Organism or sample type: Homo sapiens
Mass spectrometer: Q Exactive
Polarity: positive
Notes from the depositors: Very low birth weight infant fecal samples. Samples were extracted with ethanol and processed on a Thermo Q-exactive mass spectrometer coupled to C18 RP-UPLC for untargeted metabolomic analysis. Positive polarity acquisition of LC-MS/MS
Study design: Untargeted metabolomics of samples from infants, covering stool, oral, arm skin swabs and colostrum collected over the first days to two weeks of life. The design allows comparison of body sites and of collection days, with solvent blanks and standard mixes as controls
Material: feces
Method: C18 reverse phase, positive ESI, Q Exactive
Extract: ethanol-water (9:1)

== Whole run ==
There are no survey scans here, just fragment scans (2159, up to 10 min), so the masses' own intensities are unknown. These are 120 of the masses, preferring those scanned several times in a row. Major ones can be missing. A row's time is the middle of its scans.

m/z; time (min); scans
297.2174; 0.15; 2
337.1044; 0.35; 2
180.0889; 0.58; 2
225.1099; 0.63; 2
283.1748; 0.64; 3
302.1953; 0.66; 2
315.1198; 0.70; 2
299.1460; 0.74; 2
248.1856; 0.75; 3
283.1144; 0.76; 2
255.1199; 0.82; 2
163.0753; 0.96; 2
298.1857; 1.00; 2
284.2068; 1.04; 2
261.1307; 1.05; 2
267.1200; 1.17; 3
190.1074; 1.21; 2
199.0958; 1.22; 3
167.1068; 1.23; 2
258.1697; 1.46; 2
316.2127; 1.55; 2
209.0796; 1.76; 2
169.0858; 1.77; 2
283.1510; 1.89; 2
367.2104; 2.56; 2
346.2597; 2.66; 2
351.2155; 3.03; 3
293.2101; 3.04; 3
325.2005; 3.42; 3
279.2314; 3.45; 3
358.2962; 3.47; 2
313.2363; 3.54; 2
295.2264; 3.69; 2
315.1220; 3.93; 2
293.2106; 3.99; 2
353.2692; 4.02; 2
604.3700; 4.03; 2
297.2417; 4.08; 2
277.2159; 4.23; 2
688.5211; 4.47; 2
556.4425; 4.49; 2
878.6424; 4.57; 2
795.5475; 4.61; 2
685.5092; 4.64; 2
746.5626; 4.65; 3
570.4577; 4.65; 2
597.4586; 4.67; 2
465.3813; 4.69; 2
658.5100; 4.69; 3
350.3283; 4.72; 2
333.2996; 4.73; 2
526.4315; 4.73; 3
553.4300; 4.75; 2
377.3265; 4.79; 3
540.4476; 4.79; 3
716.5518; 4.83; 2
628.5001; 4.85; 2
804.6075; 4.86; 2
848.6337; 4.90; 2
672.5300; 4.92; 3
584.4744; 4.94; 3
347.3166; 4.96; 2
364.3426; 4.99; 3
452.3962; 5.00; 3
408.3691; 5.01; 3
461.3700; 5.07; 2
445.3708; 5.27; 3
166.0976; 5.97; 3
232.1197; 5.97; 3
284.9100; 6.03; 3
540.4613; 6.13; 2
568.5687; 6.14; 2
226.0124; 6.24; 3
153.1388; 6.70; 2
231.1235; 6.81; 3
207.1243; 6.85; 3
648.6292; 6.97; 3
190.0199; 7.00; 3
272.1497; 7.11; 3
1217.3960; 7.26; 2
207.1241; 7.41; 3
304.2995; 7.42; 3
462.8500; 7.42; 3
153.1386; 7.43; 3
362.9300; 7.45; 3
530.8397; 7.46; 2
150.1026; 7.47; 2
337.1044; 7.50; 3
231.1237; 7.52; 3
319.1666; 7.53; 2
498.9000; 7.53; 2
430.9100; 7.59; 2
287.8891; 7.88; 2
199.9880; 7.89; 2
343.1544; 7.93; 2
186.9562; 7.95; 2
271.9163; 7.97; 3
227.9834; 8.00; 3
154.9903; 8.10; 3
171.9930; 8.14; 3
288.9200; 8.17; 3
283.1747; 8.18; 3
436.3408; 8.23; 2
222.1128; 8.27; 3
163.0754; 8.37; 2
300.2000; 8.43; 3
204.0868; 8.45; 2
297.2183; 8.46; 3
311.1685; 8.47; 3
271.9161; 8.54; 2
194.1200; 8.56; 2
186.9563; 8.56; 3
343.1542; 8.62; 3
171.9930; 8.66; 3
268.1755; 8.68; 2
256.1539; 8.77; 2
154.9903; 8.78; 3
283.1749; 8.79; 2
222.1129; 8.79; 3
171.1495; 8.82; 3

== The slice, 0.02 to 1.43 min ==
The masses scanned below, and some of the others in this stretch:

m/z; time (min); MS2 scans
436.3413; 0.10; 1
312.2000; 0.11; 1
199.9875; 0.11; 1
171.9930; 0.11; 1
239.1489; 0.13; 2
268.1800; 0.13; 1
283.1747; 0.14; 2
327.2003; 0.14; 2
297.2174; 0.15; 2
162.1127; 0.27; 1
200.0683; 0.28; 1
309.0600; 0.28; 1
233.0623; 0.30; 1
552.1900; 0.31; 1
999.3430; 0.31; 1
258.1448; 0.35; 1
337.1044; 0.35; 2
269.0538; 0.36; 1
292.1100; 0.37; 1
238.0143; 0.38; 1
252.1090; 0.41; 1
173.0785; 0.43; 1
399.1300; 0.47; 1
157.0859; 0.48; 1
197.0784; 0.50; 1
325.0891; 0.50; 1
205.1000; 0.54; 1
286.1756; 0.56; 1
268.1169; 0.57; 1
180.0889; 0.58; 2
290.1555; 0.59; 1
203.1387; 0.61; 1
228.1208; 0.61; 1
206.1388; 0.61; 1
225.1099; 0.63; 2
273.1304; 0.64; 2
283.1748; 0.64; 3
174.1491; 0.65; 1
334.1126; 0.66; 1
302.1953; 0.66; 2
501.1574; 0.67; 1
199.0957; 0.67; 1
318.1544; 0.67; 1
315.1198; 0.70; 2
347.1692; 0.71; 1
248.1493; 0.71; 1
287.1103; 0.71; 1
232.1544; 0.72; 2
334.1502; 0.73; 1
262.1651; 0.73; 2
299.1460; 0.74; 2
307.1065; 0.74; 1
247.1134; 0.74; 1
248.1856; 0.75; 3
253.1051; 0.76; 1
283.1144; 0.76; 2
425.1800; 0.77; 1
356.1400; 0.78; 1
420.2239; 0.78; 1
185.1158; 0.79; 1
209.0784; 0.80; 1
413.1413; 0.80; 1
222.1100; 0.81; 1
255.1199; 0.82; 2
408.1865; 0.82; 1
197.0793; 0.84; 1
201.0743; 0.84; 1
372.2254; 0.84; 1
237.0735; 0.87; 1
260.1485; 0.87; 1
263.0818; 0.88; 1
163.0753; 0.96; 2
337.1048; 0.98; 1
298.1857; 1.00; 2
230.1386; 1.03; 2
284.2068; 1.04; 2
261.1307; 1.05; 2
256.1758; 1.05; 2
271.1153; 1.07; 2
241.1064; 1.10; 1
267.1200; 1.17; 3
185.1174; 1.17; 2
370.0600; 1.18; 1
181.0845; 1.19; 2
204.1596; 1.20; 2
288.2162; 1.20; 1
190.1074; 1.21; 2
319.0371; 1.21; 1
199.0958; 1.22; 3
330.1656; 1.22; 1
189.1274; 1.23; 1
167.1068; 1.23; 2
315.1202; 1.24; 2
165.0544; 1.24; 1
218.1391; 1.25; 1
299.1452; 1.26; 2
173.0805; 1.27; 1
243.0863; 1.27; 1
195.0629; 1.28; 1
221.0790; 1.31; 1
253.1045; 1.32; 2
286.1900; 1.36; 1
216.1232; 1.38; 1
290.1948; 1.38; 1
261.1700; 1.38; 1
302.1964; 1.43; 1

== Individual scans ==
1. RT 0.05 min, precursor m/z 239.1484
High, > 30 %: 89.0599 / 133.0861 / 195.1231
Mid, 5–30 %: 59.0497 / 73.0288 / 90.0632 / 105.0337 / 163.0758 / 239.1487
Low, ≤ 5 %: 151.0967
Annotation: Composition C10H23O6+; not identified further. (p = 1.00). Class: Organooxygen compounds. May be an in-source fragment.
Peak formulas, by exact mass:
- 59.0497: C3H7O+
- 73.0288: C3H5O2+
- 89.0599: C4H9O2+
- 105.0337: C7H5O+
- 133.0861: C6H13O3+
- 151.0967: C6H15O4+
- 195.1231: C8H19O5+
- 239.1487: C10H23O6+ precursor

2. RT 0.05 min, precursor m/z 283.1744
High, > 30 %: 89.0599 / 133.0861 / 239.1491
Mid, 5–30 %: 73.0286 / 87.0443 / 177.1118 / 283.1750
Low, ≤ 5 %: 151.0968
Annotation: C12H26O7, seen as [M+H]+. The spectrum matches Hexaethylene glycol, OCCOCCOCCOCCOCCOCCO (MSI level 2). No standard was run, so an isomer is possible.
Peak formulas, by exact mass:
- 87.0443: C4H7O2+
- 89.0599: C4H9O2+ (piece *CCOCCO)
- 133.0861: C6H13O3+ (piece *CCOCCOCCO)
- 151.0968: C6H15O4+ (piece *OCCOCCOCCO)
- 177.1118: C8H17O4+ (piece *CCOCCOCCOCCO)
- 239.1491: C10H23O6+
- 283.1750: C12H27O7+ precursor

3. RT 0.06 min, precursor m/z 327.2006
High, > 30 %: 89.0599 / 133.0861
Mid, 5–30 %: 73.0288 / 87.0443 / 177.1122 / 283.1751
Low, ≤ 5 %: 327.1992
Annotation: Composition C14H31O8+; not identified further. (p = 1.00).
Peak formulas, by exact mass:
- 73.0288: C3H5O2+
- 87.0443: C4H7O2+
- 89.0599: C4H9O2+
- 133.0861: C6H13O3+
- 177.1122: C8H17O4+
- 283.1751: C12H27O7+
- 327.1992: C14H31O8+ precursor

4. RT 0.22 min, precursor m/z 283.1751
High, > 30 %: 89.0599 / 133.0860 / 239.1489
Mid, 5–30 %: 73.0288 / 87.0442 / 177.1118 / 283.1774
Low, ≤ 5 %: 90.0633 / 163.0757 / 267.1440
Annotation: [M+H]+, C12H26O7, OCCOCCOCCOCCOCCOCCO, Hexaethylene glycol [level 2] A positional isomer or stereoisomer could give the same spectrum.
Peak formulas, by exact mass:
- 87.0442: C4H7O2+
- 89.0599: C4H9O2+ (piece *CCOCCO)
- 133.0860: C6H13O3+ (piece *CCOCCOCCO)
- 177.1118: C8H17O4+ (piece *CCOCCOCCOCCO)
- 239.1489: C10H23O6+
- 283.1774: C12H27O7+ precursor

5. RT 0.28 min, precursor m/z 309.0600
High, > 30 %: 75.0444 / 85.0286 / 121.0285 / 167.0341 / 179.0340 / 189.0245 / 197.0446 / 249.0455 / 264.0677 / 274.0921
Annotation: Tentative composition C14H13O8+.

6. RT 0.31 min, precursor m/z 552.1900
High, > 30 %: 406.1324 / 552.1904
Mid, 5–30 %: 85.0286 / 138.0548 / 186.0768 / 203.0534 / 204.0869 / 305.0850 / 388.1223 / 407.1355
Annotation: Tentative: Glycan H-Trisaccharide (C20H35NO15, [M+Na]+), C1(O)C(O)C(CO)OC(OC2C(CO)OC(O)C(NC(C)=O)C2O)C1OC1OC(C)C(O)C(O)C1O, or a close isomer. The isomer Glycan Le-X Trisaccharide (CC(=O)NC1C(O)OC(CO)C(OC2OC(CO)C(O)C(O)C2O)C1OC1OC(C)C(O)C(O)C1O) fits about as well.
Peak formulas, by exact mass:
- 203.0534: C6H12NaO6+
- 388.1223: C14H23NNaO10+
- 406.1324: C14H25NNaO11+
- 552.1904: C20H35NNaO15+ precursor

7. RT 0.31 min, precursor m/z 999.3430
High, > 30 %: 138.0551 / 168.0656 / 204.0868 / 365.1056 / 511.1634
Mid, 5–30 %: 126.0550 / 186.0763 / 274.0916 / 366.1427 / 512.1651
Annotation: Composition C37H63N2O29+; not identified further. This scan alone may not settle the call. (p = 0.92).
Peak formulas, by exact mass:
- 126.0550: C6H8NO2+
- 138.0551: C7H8NO2+
- 168.0656: C8H10NO3+
- 186.0763: C8H12NO4+
- 204.0868: C8H14NO5+
- 274.0916: C11H16NO7+

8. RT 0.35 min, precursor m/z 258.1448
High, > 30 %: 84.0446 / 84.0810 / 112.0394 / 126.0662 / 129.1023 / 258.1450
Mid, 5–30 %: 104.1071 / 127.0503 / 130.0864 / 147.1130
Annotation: Ion C11H20N3O4+, likely [M+H]+ of C11H19N3O4; structure open. (p = 0.88). Class: Carboxylic acids and derivatives.
Structure candidates for C11H19N3O4 [M+H]+, most likely first:
- PyroGlu-Lys, NCCCCC(NC(=O)C1CCC(=O)N1)C(=O)O: 44%
- something else: 56%
Peak formulas, by exact mass:
- 84.0446: C4H6NO+
- 84.0810: C5H10N+
- 104.1071: C5H14NO+
- 112.0394: C5H6NO2+
- 126.0662: C5H8N3O+
- 127.0503: C5H7N2O2+
- 129.1023: C6H13N2O+
- 130.0864: C6H12NO2+
- 147.1130: C6H15N2O2+
- 258.1450: C11H20N3O4+ precursor

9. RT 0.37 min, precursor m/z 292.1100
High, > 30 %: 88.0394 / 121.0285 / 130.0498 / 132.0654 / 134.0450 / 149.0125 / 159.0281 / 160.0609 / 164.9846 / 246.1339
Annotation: Fragments with one fitting formula: 132.0654 C5H10NO3+, 88.0394 C3H6NO2+.

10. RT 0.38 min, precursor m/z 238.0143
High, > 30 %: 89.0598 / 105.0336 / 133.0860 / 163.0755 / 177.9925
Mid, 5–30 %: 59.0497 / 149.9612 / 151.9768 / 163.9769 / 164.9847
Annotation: Likely iron adduct ion: FeC6H14O6+. (p = 0.88)

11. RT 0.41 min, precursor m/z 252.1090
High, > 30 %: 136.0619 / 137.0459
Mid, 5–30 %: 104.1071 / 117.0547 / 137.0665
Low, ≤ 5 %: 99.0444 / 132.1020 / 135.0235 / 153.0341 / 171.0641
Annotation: Tentatively Deoxyadenosine, Nc1ncnc2c1ncn2C1CC(O)C(CO)O1 (C10H13N5O3, [M+H]+). (p = 0.58).
Structure candidates for C10H13N5O3 [M+H]+, most likely first:
- Deoxyadenosine, Nc1ncnc2c1ncn2C1CC(O)C(CO)O1: 58%
- 5'-deoxyadenosine, CC1OC(n2cnc3c(N)ncnc32)C(O)C1O: 4%
- cordycepin, Nc1ncnc2c1ncn2C1OC(CO)CC1O: 4%
- something else: 34%
Peak formulas, by exact mass:
- 117.0547: C5H9O3+
- 136.0619: C5H6N5+
- 137.0459: C5H5N4O+

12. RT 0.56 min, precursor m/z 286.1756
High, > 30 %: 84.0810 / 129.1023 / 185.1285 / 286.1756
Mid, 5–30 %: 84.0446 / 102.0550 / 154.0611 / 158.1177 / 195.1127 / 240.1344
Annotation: Ion C13H24N3O4+, likely [M+H]+ of C13H23N3O4; structure open. This scan alone may not settle the call. (p = 0.84).
Structure candidates for C13H23N3O4 [M+H]+, most likely first:
- Ala-Val-Pro, CC(N)C(=O)NC(C(=O)N1CCCC1C(=O)O)C(C)C: 42%
- Val-Ala-Pro, CC(NC(=O)C(N)C(C)C)C(=O)N1CCCC1C(=O)O: 3%
- CC(C)CC(N)C(=O)NCC(=O)N1CCCC1C(=O)O: 3%
- something else: 52%
Peak formulas, by exact mass:
- 84.0446: C4H6NO+
- 84.0810: C5H10N+
- 102.0550: C4H8NO2+
- 129.1023: C6H13N2O+
- 154.0611: C6H8N3O2+
- 158.1177: C8H16NO2+
- 185.1285: C9H17N2O2+
- 195.1127: C10H15N2O2+
- 240.1344: C11H18N3O3+
- 286.1756: C13H24N3O4+ precursor

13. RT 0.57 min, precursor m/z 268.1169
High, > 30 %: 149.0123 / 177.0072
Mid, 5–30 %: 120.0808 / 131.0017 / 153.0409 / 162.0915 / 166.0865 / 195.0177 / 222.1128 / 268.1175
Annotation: Tentative composition C13H18NO5+. This scan alone may not settle the call. Much of the strong signal is not assigned to this ion.

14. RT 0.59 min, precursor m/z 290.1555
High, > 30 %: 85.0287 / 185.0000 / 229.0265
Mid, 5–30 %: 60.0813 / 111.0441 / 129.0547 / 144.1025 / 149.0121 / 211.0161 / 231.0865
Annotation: Fragments with one fitting formula: 144.1025 C7H14NO2+, 85.0287 C4H5O2+, 60.0813 C3H10N+. Commonly read as 85.0287 (the acylcarnitine marker), though other structures fit.

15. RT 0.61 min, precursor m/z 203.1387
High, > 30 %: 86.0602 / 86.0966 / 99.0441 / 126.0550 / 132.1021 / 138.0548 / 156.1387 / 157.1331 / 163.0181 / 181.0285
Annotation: Ion C9H19N2O3+, likely [M+H]+ of C9H18N2O3; structure open. (p = 0.96).
Structure candidates for C9H18N2O3 [M+H]+, most likely first:
- Ala-Ile, CCC(C)C(NC(=O)C(C)N)C(=O)O: 16%
- Ala-Leu, CC(C)CC(NC(=O)C(C)N)C(=O)O: 10%
- 2-(3-aminopropanoylamino)-3-methylpentanoic acid, CCC(C)C(NC(=O)CCN)C(=O)O: 3%
- something else: 71%
Peak formulas, by exact mass:
- 86.0602: C4H8NO+
- 86.0966: C5H12N+
- 99.0441: C5H7O2+
- 126.0550: C6H8NO2+
- 132.1021: C6H14NO2+
- 157.1331: C8H17N2O+

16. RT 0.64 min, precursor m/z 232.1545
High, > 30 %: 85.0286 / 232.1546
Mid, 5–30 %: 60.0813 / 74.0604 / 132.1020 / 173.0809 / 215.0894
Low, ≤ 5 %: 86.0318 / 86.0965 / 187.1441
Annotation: CAR 4:0, C11H21NO4, [M+H]+ (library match). Branching and the place of the chain on the backbone are not determined.
Peak formulas, by exact mass:
- 60.0813: C3H10N+
- 85.0286: C4H5O2+
- 173.0809: C8H13O4+
- 232.1546: C11H22NO4+ precursor

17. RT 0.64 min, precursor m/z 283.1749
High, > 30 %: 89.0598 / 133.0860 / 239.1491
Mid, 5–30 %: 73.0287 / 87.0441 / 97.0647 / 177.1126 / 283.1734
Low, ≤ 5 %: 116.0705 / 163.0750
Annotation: C12H26O7, [M+H]+: Hexaethylene glycol or an isomer (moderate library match). OCCOCCOCCOCCOCCOCCO.
Peak formulas, by exact mass:
- 87.0441: C4H7O2+
- 89.0598: C4H9O2+
- 133.0860: C6H13O3+
- 177.1126: C8H17O4+
- 239.1491: C10H23O6+
- 283.1734: C12H27O7+ precursor

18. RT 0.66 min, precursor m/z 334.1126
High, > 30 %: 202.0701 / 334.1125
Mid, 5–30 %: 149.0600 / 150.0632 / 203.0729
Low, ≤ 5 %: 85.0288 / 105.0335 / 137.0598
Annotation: Ion C12H17N5NaO5+, likely [M+Na]+ of C12H17N5O5; structure open. (p = 0.92). Class: Purine nucleosides.
Peak formulas, by exact mass:
- 137.0598: C8H9O2+
- 149.0600: C9H9O2+
- 202.0701: C7H9N5NaO+
- 334.1125: C12H17N5NaO5+ precursor

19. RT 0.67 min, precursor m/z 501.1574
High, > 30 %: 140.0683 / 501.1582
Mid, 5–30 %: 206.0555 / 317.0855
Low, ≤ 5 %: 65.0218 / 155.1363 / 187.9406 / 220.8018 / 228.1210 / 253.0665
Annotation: Composition C20H30NaO13+; not identified further. This scan alone may not settle the call.

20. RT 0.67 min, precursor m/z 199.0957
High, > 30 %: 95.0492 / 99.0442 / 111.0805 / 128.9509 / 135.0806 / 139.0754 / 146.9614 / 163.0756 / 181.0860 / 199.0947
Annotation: Mass differences fit H2O to 181.0860, 2 H2O to 163.0756, C2H4O2 to 139.0754, CH2O2 + H2O to 135.0806.

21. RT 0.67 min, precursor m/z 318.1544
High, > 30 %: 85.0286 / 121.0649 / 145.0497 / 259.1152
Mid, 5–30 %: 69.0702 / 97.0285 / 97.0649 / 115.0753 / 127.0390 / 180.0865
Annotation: Composition C14H24NO7+; not identified further. (p = 1.00).
Peak formulas, by exact mass:
- 69.0702: C5H9+
- 85.0286: C4H5O2+
- 97.0285: C5H5O2+
- 97.0649: C6H9O+
- 115.0753: C6H11O2+
- 121.0649: C8H9O+
- 127.0390: C6H7O3+
- 145.0497: C6H9O4+
- 180.0865: C6H14NO5+

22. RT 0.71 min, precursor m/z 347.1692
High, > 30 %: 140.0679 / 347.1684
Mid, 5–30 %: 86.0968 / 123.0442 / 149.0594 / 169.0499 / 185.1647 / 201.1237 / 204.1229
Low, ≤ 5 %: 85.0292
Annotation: Fragments with one fitting formula: 86.0968 C5H12N+, 85.0292 C4H5O2+. Commonly read as 86.0968 (leucine or isoleucine immonium), though other structures fit.

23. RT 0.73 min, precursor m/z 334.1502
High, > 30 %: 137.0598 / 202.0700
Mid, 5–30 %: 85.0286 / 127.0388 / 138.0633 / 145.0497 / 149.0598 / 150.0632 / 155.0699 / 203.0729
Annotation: Composition C14H24NO8+; not identified further. (p = 1.00).
Peak formulas, by exact mass:
- 85.0286: C4H5O2+
- 127.0388: C6H7O3+
- 137.0598: C8H9O2+
- 145.0497: C6H9O4+
- 149.0598: C9H9O2+
- 155.0699: C8H11O3+
- 202.0700: C8H12NO5+

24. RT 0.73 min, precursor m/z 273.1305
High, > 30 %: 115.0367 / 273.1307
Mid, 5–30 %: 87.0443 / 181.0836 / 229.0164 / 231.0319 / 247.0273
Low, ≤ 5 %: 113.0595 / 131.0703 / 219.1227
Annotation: Composition C11H22NaO6+; not identified further. (p = 0.94).
Peak formulas, by exact mass:
- 87.0443: C4H7O2+
- 113.0595: C6H9O2+
- 115.0367: C3H8NaO3+
- 131.0703: C6H11O3+
- 181.0836: C8H14NaO3+
- 219.1227: C10H19O5+
- 273.1307: C11H22NaO6+ precursor

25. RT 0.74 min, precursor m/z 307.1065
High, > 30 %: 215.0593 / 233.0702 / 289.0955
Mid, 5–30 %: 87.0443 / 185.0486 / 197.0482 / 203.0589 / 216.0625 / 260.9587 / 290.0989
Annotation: Mass differences fit H2O to 289.0955. Fragments with one fitting formula: 87.0443 C4H7O2+.

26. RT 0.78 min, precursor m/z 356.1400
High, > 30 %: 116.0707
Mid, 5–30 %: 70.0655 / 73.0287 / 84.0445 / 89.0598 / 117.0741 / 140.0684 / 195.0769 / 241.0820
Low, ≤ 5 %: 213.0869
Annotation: Fragments with one fitting formula: 116.0707 C5H10NO2+, 89.0598 C4H9O2+, 84.0445 C4H6NO+, 73.0287 C3H5O2+, 70.0655 C4H8N+. Commonly read as 84.0445 (glutamate or glutamine fragment), 70.0655 (proline immonium), though other structures fit.

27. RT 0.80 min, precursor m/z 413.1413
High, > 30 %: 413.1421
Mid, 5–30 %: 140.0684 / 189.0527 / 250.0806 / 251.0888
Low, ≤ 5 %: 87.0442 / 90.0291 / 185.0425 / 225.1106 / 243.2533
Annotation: Ion C17H26NaO10+, likely [M+Na]+ of C17H26O10; structure open. (p = 0.97).
Structure candidates for C17H26O10 [M+Na]+, most likely first:
- COc1cc(CC(O)CO)cc(OC)c1OC1OC(CO)C(O)C(O)C1O: 48%
- something else: 52%
Peak formulas, by exact mass:
- 87.0442: C4H7O2+
- 185.0425: C6H10NaO5+
- 189.0527: C9H10NaO3+
- 225.1106: C10H18NaO4+
- 250.0806: C11H15NaO5+•
- 251.0888: C11H16NaO5+
- 413.1421: C17H26NaO10+ precursor

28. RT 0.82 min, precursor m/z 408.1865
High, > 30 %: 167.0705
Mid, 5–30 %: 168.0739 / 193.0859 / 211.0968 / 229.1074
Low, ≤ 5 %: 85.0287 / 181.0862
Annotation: Comes out with scan 27, and together they fit one molecule, C17H26O10, as [M+Na]+ there and [M+NH4]+ here. [M+NH4]+ of C17H26O10; a weak lead is COc1cc(CC(O)CO)cc(OC)c1OC1OC(CO)C(O)C(O)C1O or something close to it. (p = 0.53).
Peak formulas, by exact mass:
- 167.0705: C9H11O3+
- 193.0859: C11H13O3+
- 211.0968: C11H15O4+
- 229.1074: C11H17O5+

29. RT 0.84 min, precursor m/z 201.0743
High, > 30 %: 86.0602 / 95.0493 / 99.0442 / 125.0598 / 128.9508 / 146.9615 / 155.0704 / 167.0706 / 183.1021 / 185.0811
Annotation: Tentative composition C9H13O5+. Another ion of the same compound would help confirm this.

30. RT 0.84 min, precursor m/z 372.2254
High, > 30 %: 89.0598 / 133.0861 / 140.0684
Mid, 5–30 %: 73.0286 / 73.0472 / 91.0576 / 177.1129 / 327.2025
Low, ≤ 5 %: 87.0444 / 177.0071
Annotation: Ion C15H34NO9+, likely [M+NH4]+ of C15H30O9; structure open. (p = 0.94).
Structure candidates for C15H30O9 [M+NH4]+, most likely first:
- O=COCCOCCOCCOCCOCCOCCOCCO (in silico): 22%
- O=C(O)CCOCCOCCOCCOCCOCCOCCO: 5%
- something else: 73%
Peak formulas, by exact mass:
- 73.0286: C3H5O2+
- 87.0444: C4H7O2+
- 89.0598: C4H9O2+
- 133.0861: C6H13O3+
- 177.1129: C8H17O4+
- 327.2025: C14H31O8+

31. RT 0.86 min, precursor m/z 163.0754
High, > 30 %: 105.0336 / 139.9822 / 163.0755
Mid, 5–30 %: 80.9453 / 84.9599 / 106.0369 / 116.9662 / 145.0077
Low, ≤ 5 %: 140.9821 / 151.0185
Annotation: Composition C10H11O2+; not identified further. May be an in-source fragment. (p = 1.00).
Peak formulas, by exact mass:
- 105.0336: C7H5O+
- 163.0755: C10H11O2+ precursor

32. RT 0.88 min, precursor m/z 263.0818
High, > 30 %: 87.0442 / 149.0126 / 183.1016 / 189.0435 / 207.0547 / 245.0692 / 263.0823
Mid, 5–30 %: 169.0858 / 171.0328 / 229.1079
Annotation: C9H21KO4P+ fits the precursor's mass; [M+K]+ of C9H21O4P. Structure not assigned.
Peak formulas, by exact mass:
- 207.0547: C6H17KO3P+
- 245.0692: C9H19KO3P+
- 263.0823: C9H21KO4P+ precursor

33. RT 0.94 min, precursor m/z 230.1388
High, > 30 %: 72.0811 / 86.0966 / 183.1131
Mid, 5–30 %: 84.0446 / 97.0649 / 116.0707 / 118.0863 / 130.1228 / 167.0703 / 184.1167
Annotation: Ion C11H20NO4+, likely [M+H]+ of C11H19NO4; structure open. (p = 0.93).
Structure candidates for C11H19NO4 [M+H]+, most likely first:
- 3-methyl-2-(5-oxohexanoylamino)butanoic acid, CC(=O)CCCC(=O)NC(C(=O)O)C(C)C: 11%
- something else: 89%
Peak formulas, by exact mass:
- 72.0811: C4H10N+
- 84.0446: C4H6NO+
- 86.0966: C5H12N+
- 97.0649: C6H9O+
- 116.0707: C5H10NO2+
- 118.0863: C5H12NO2+
- 130.1228: C7H16NO+
- 167.0703: C9H11O3+

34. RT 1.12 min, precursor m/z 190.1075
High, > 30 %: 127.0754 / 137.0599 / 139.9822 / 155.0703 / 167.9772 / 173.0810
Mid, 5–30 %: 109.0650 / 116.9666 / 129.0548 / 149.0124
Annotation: Ion C8H16NO4+, likely [M+NH4]+ of C8H12O4; structure open. (p = 0.96).
Peak formulas, by exact mass:
- 109.0650: C7H9O+
- 127.0754: C7H11O2+
- 129.0548: C6H9O3+
- 137.0599: C8H9O2+
- 155.0703: C8H11O3+
- 173.0810: C8H13O4+

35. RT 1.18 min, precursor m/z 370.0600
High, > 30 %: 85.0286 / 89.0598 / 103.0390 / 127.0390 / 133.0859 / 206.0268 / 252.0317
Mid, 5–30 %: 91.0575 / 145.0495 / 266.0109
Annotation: Likely metal adduct ion. (p = 0.54)

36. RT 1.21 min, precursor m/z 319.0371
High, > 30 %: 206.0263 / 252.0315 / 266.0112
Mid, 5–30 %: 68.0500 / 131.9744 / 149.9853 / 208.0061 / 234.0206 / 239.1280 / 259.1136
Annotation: Formula candidates: C14H11N2O5S+ 0.09. Fragments with one fitting formula: 68.0500 C4H6N+.

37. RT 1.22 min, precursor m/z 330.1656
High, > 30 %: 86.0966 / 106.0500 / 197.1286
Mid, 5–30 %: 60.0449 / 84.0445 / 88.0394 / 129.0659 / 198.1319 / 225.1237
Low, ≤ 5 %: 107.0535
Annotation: Composition C14H24N3O6+; not identified further. (p = 1.00). Class: Carboxylic acids and derivatives.
Structure candidates, most likely first:
- Glu-Leu-Ser, CC(C)CC(NC(=O)C(N)CCC(=O)O)C(=O)NC(CO)C(=O)O as [M+H-H2O]+: 12%
- CC(C)CC(NC(=O)C1CCC(=O)N1)C(=O)NC(CO)C(=O)O as [M+H]+ (in silico): 7%
- Glu-Ile-Ser, CCC(C)C(NC(=O)C(N)CCC(=O)O)C(=O)NC(CO)C(=O)O as [M+H-H2O]+: 4%
- something else: 77%
Peak formulas, by exact mass:
- 60.0449: C2H6NO+
- 84.0445: C4H6NO+
- 86.0966: C5H12N+
- 88.0394: C3H6NO2+
- 106.0500: C3H8NO3+
- 129.0659: C5H9N2O2+
- 197.1286: C10H17N2O2+
- 225.1237: C11H17N2O3+

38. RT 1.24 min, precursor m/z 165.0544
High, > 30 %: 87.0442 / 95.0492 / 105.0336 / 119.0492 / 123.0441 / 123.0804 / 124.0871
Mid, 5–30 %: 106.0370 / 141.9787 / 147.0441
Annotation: Mass differences fit H2O to 147.0441, C2H2O to 123.0441, CH2O2 to 119.0492, C2H4O2 to 105.0336. Fragments with one fitting formula: 87.0442 C4H7O2+.

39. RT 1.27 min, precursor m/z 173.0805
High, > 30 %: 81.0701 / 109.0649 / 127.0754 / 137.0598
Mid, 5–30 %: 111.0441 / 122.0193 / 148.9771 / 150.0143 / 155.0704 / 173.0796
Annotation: Elutes with scan 34, and the two masses fit one molecule, C8H12O4, as [M+NH4]+ there and [M+H]+ here. The ion is then C8H13O4+.
Peak formulas, by exact mass:
- 81.0701: C6H9+
- 109.0649: C7H9O+
- 111.0441: C6H7O2+
- 127.0754: C7H11O2+
- 137.0598: C8H9O2+
- 155.0704: C8H11O3+
- 173.0796: C8H13O4+ precursor

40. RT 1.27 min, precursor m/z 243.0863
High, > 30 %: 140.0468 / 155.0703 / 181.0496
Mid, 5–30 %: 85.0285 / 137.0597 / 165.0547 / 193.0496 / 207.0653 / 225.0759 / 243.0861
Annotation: Ion C11H15O6+, likely [M+H]+ of C11H14O6; structure open. (p = 0.97).
Structure candidates for C11H14O6 [M+H]+, most likely first:
- 2,3-dihydroxy-1-(4-hydroxy-3,5-dimethoxyphenyl)propan-1-one, COc1cc(C(=O)C(O)CO)cc(OC)c1O: 48%
- methyl 2-hydroxy-2-(4-hydroxy-3,5-dimethoxyphenyl)acetate, COC(=O)C(O)c1cc(OC)c(O)c(OC)c1: 4%
- something else: 48%
Peak formulas, by exact mass:
- 85.0285: C4H5O2+
- 137.0597: C8H9O2+
- 140.0468: C7H8O3+•
- 155.0703: C8H11O3+
- 165.0547: C9H9O3+
- 181.0496: C9H9O4+
- 193.0496: C10H9O4+
- 207.0653: C11H11O4+
- 225.0759: C11H13O5+
- 243.0861: C11H15O6+ precursor

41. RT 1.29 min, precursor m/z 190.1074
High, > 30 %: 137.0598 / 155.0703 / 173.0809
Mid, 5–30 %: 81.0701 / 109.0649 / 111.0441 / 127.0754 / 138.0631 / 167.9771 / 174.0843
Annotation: Composition C8H16NO4+; not identified further. (p = 1.00).
Peak formulas, by exact mass:
- 81.0701: C6H9+
- 109.0649: C7H9O+
- 111.0441: C6H7O2+
- 127.0754: C7H11O2+
- 137.0598: C8H9O2+
- 155.0703: C8H11O3+
- 173.0809: C8H13O4+

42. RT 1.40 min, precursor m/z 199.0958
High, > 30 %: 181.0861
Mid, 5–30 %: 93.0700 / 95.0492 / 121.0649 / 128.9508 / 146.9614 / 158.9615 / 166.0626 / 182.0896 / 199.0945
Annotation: Ion C10H15O4+, likely [M+H]+ of C10H14O4; structure open. (p = 0.91).
Peak formulas, by exact mass:
- 93.0700: C7H9+
- 95.0492: C6H7O+
- 121.0649: C8H9O+
- 166.0626: C9H10O3+•
- 181.0861: C10H13O3+
- 199.0945: C10H15O4+ precursor

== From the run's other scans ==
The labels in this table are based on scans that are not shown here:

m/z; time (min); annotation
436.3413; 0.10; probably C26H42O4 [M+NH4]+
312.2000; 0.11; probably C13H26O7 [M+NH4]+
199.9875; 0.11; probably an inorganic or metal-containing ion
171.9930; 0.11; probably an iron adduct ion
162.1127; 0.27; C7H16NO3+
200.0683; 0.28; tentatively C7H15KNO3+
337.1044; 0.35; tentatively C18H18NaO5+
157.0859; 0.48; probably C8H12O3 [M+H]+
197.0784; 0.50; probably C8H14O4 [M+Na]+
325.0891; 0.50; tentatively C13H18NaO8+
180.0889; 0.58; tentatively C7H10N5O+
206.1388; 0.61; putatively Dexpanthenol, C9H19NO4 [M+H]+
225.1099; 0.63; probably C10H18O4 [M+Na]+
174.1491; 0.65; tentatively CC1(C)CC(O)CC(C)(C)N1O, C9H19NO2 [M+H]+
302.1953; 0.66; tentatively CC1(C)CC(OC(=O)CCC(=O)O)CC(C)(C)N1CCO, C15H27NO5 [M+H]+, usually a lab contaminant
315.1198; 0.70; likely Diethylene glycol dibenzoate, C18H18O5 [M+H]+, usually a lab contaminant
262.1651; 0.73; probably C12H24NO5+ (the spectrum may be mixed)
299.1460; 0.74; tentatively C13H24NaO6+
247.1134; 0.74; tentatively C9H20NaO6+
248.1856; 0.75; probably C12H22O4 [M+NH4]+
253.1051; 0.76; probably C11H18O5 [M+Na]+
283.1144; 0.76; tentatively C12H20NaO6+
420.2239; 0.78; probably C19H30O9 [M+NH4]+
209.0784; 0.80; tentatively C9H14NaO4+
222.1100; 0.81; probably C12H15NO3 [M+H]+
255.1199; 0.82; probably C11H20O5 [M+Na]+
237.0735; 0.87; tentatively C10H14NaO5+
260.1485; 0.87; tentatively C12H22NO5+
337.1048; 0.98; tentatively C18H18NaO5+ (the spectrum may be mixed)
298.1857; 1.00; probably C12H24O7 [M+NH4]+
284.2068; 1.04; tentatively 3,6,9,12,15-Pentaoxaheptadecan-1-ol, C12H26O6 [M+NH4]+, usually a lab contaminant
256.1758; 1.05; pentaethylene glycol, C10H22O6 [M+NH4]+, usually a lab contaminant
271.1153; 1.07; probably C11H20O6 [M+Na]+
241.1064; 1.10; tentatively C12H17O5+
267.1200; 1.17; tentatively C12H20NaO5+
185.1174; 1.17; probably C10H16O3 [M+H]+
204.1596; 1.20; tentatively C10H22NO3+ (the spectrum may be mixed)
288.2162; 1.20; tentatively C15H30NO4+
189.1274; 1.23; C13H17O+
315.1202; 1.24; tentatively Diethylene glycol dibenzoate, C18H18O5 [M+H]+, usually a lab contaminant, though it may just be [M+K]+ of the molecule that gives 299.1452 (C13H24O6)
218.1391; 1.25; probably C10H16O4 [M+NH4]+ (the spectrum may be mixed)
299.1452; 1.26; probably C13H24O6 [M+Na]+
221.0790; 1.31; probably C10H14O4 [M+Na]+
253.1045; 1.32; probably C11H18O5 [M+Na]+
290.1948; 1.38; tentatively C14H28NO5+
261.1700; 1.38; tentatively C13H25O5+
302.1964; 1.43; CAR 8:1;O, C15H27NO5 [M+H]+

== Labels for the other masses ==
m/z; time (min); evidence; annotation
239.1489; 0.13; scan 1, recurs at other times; C10H23O6+ (perhaps background, or a peak's tail)
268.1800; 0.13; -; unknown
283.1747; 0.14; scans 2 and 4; putatively Hexaethylene glycol, C12H26O7 [M+H]+, usually a lab contaminant
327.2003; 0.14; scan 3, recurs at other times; C14H31O8+ (perhaps background, or a peak's tail)
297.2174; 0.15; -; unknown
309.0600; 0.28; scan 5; tentatively C14H13O8+
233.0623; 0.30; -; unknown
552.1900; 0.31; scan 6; tentatively Glycan H-Trisaccharide or an isomer, C20H35NO15 [M+Na]+
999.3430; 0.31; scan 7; probably C37H63N2O29+
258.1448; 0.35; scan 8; probably C11H19N3O4 [M+H]+
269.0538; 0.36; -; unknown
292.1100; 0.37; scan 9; unknown
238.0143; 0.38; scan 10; probably an iron adduct ion
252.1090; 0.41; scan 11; tentatively Deoxyadenosine, C10H13N5O3 [M+H]+
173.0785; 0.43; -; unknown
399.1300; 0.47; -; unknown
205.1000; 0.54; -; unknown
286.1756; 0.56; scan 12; probably C13H23N3O4 [M+H]+
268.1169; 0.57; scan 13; tentatively C13H18NO5+ (the spectrum may be mixed)
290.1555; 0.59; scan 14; unknown
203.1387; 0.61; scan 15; probably C9H18N2O3 [M+H]+
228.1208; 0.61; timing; probably [M+Na]+ of the molecule that gives 206.1388 (putatively Dexpanthenol)
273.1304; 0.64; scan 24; C11H22NaO6+
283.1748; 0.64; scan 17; tentatively Hexaethylene glycol or an isomer, C12H26O7 [M+H]+, usually a lab contaminant
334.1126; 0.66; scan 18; probably C12H17N5O5 [M+Na]+
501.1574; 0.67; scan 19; probably C20H30NaO13+
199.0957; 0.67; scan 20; unknown
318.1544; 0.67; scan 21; C14H24NO7+
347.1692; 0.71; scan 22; unknown
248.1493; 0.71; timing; probably [M+NH4]+ of the molecule that gives 253.1051 (C11H18O5)
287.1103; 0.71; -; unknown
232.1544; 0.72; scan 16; putatively CAR 4:0, C11H21NO4 [M+H]+
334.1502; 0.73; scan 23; C14H24NO8+
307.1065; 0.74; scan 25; unknown
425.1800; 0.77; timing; probably [M+Na]+ of the molecule that gives 420.2239 (C19H30O9)
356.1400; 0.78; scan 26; unknown
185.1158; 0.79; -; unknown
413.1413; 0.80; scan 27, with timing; probably [M+Na]+ of the molecule that gives 408.1865 (tentatively COc1cc(CC(O)CO)cc(OC)c1OC1OC(CO)C(O)C(O)C1O or an isomer)
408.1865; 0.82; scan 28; tentatively COc1cc(CC(O)CO)cc(OC)c1OC1OC(CO)C(O)C(O)C1O or an isomer, C17H26O10 [M+NH4]+
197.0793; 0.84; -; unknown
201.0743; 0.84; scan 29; tentatively C9H13O5+
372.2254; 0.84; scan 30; probably C15H30O9 [M+NH4]+
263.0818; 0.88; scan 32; probably C9H21O4P [M+K]+
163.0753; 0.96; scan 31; C10H11O2+
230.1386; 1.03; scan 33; probably C11H19NO4 [M+H]+
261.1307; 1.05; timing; probably [M+Na]+ of the molecule that gives 256.1758 (pentaethylene glycol), usually a lab contaminant
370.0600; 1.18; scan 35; probably a metal adduct ion
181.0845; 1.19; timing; probably [M+H-H2O]+ of the molecule that gives 199.0958 (C10H14O4)
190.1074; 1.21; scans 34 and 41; probably C8H12O4 [M+NH4]+
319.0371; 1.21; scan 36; unknown
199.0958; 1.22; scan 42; probably C10H14O4 [M+H]+
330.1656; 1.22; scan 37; C14H24N3O6+
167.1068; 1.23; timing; probably [M+H-H2O]+ of the molecule that gives 185.1174 (C10H16O3)
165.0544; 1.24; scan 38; unknown
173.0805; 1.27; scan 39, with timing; probably [M+H]+ of the molecule that gives 190.1074 (C8H12O4)
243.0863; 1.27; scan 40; probably C11H14O6 [M+H]+
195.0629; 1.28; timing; probably [M+Na]+ of the molecule that gives 190.1074 (C8H12O4)
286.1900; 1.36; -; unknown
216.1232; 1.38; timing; probably [M+NH4]+ of the molecule that gives 221.0790 (C10H14O4)

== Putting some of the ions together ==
- At 0.61 min, 2 masses probably come from one molecule, putatively Dexpanthenol (C9H19NO4): 206.1388 [M+H]+ and 228.1208 [M+Na]+.
- At 0.76 min, 2 masses probably come from one molecule, C11H18O5: 253.1051 [M+Na]+ and 248.1493 [M+NH4]+.
- At 0.78 min, 2 masses probably come from one molecule, C19H30O9: 420.2239 [M+NH4]+ and 425.1800 [M+Na]+.
- At 0.82 min, 2 masses probably come from one molecule, tentatively COc1cc(CC(O)CO)cc(OC)c1OC1OC(CO)C(O)C(O)C1O or an isomer (C17H26O10): 408.1865 [M+NH4]+ and 413.1413 [M+Na]+.
- At 1.05 min, 2 masses probably come from one molecule, pentaethylene glycol (C10H22O6), usually a lab contaminant: 256.1758 [M+NH4]+ and 261.1307 [M+Na]+.
- At 1.17 min, 2 masses probably come from one molecule, C10H16O3: 185.1174 [M+H]+ and 167.1068 [M+H-H2O]+.
- At 1.21 min, 3 masses probably come from one molecule, C8H12O4: 190.1074 [M+NH4]+, 173.0805 [M+H]+ and 195.0629 [M+Na]+.
- At 1.22 min, 2 masses probably come from one molecule, C10H14O4: 199.0958 [M+H]+ and 181.0845 [M+H-H2O]+.
- At 1.31 min, 2 masses probably come from one molecule, C10H14O4: 221.0790 [M+Na]+ and 216.1232 [M+NH4]+.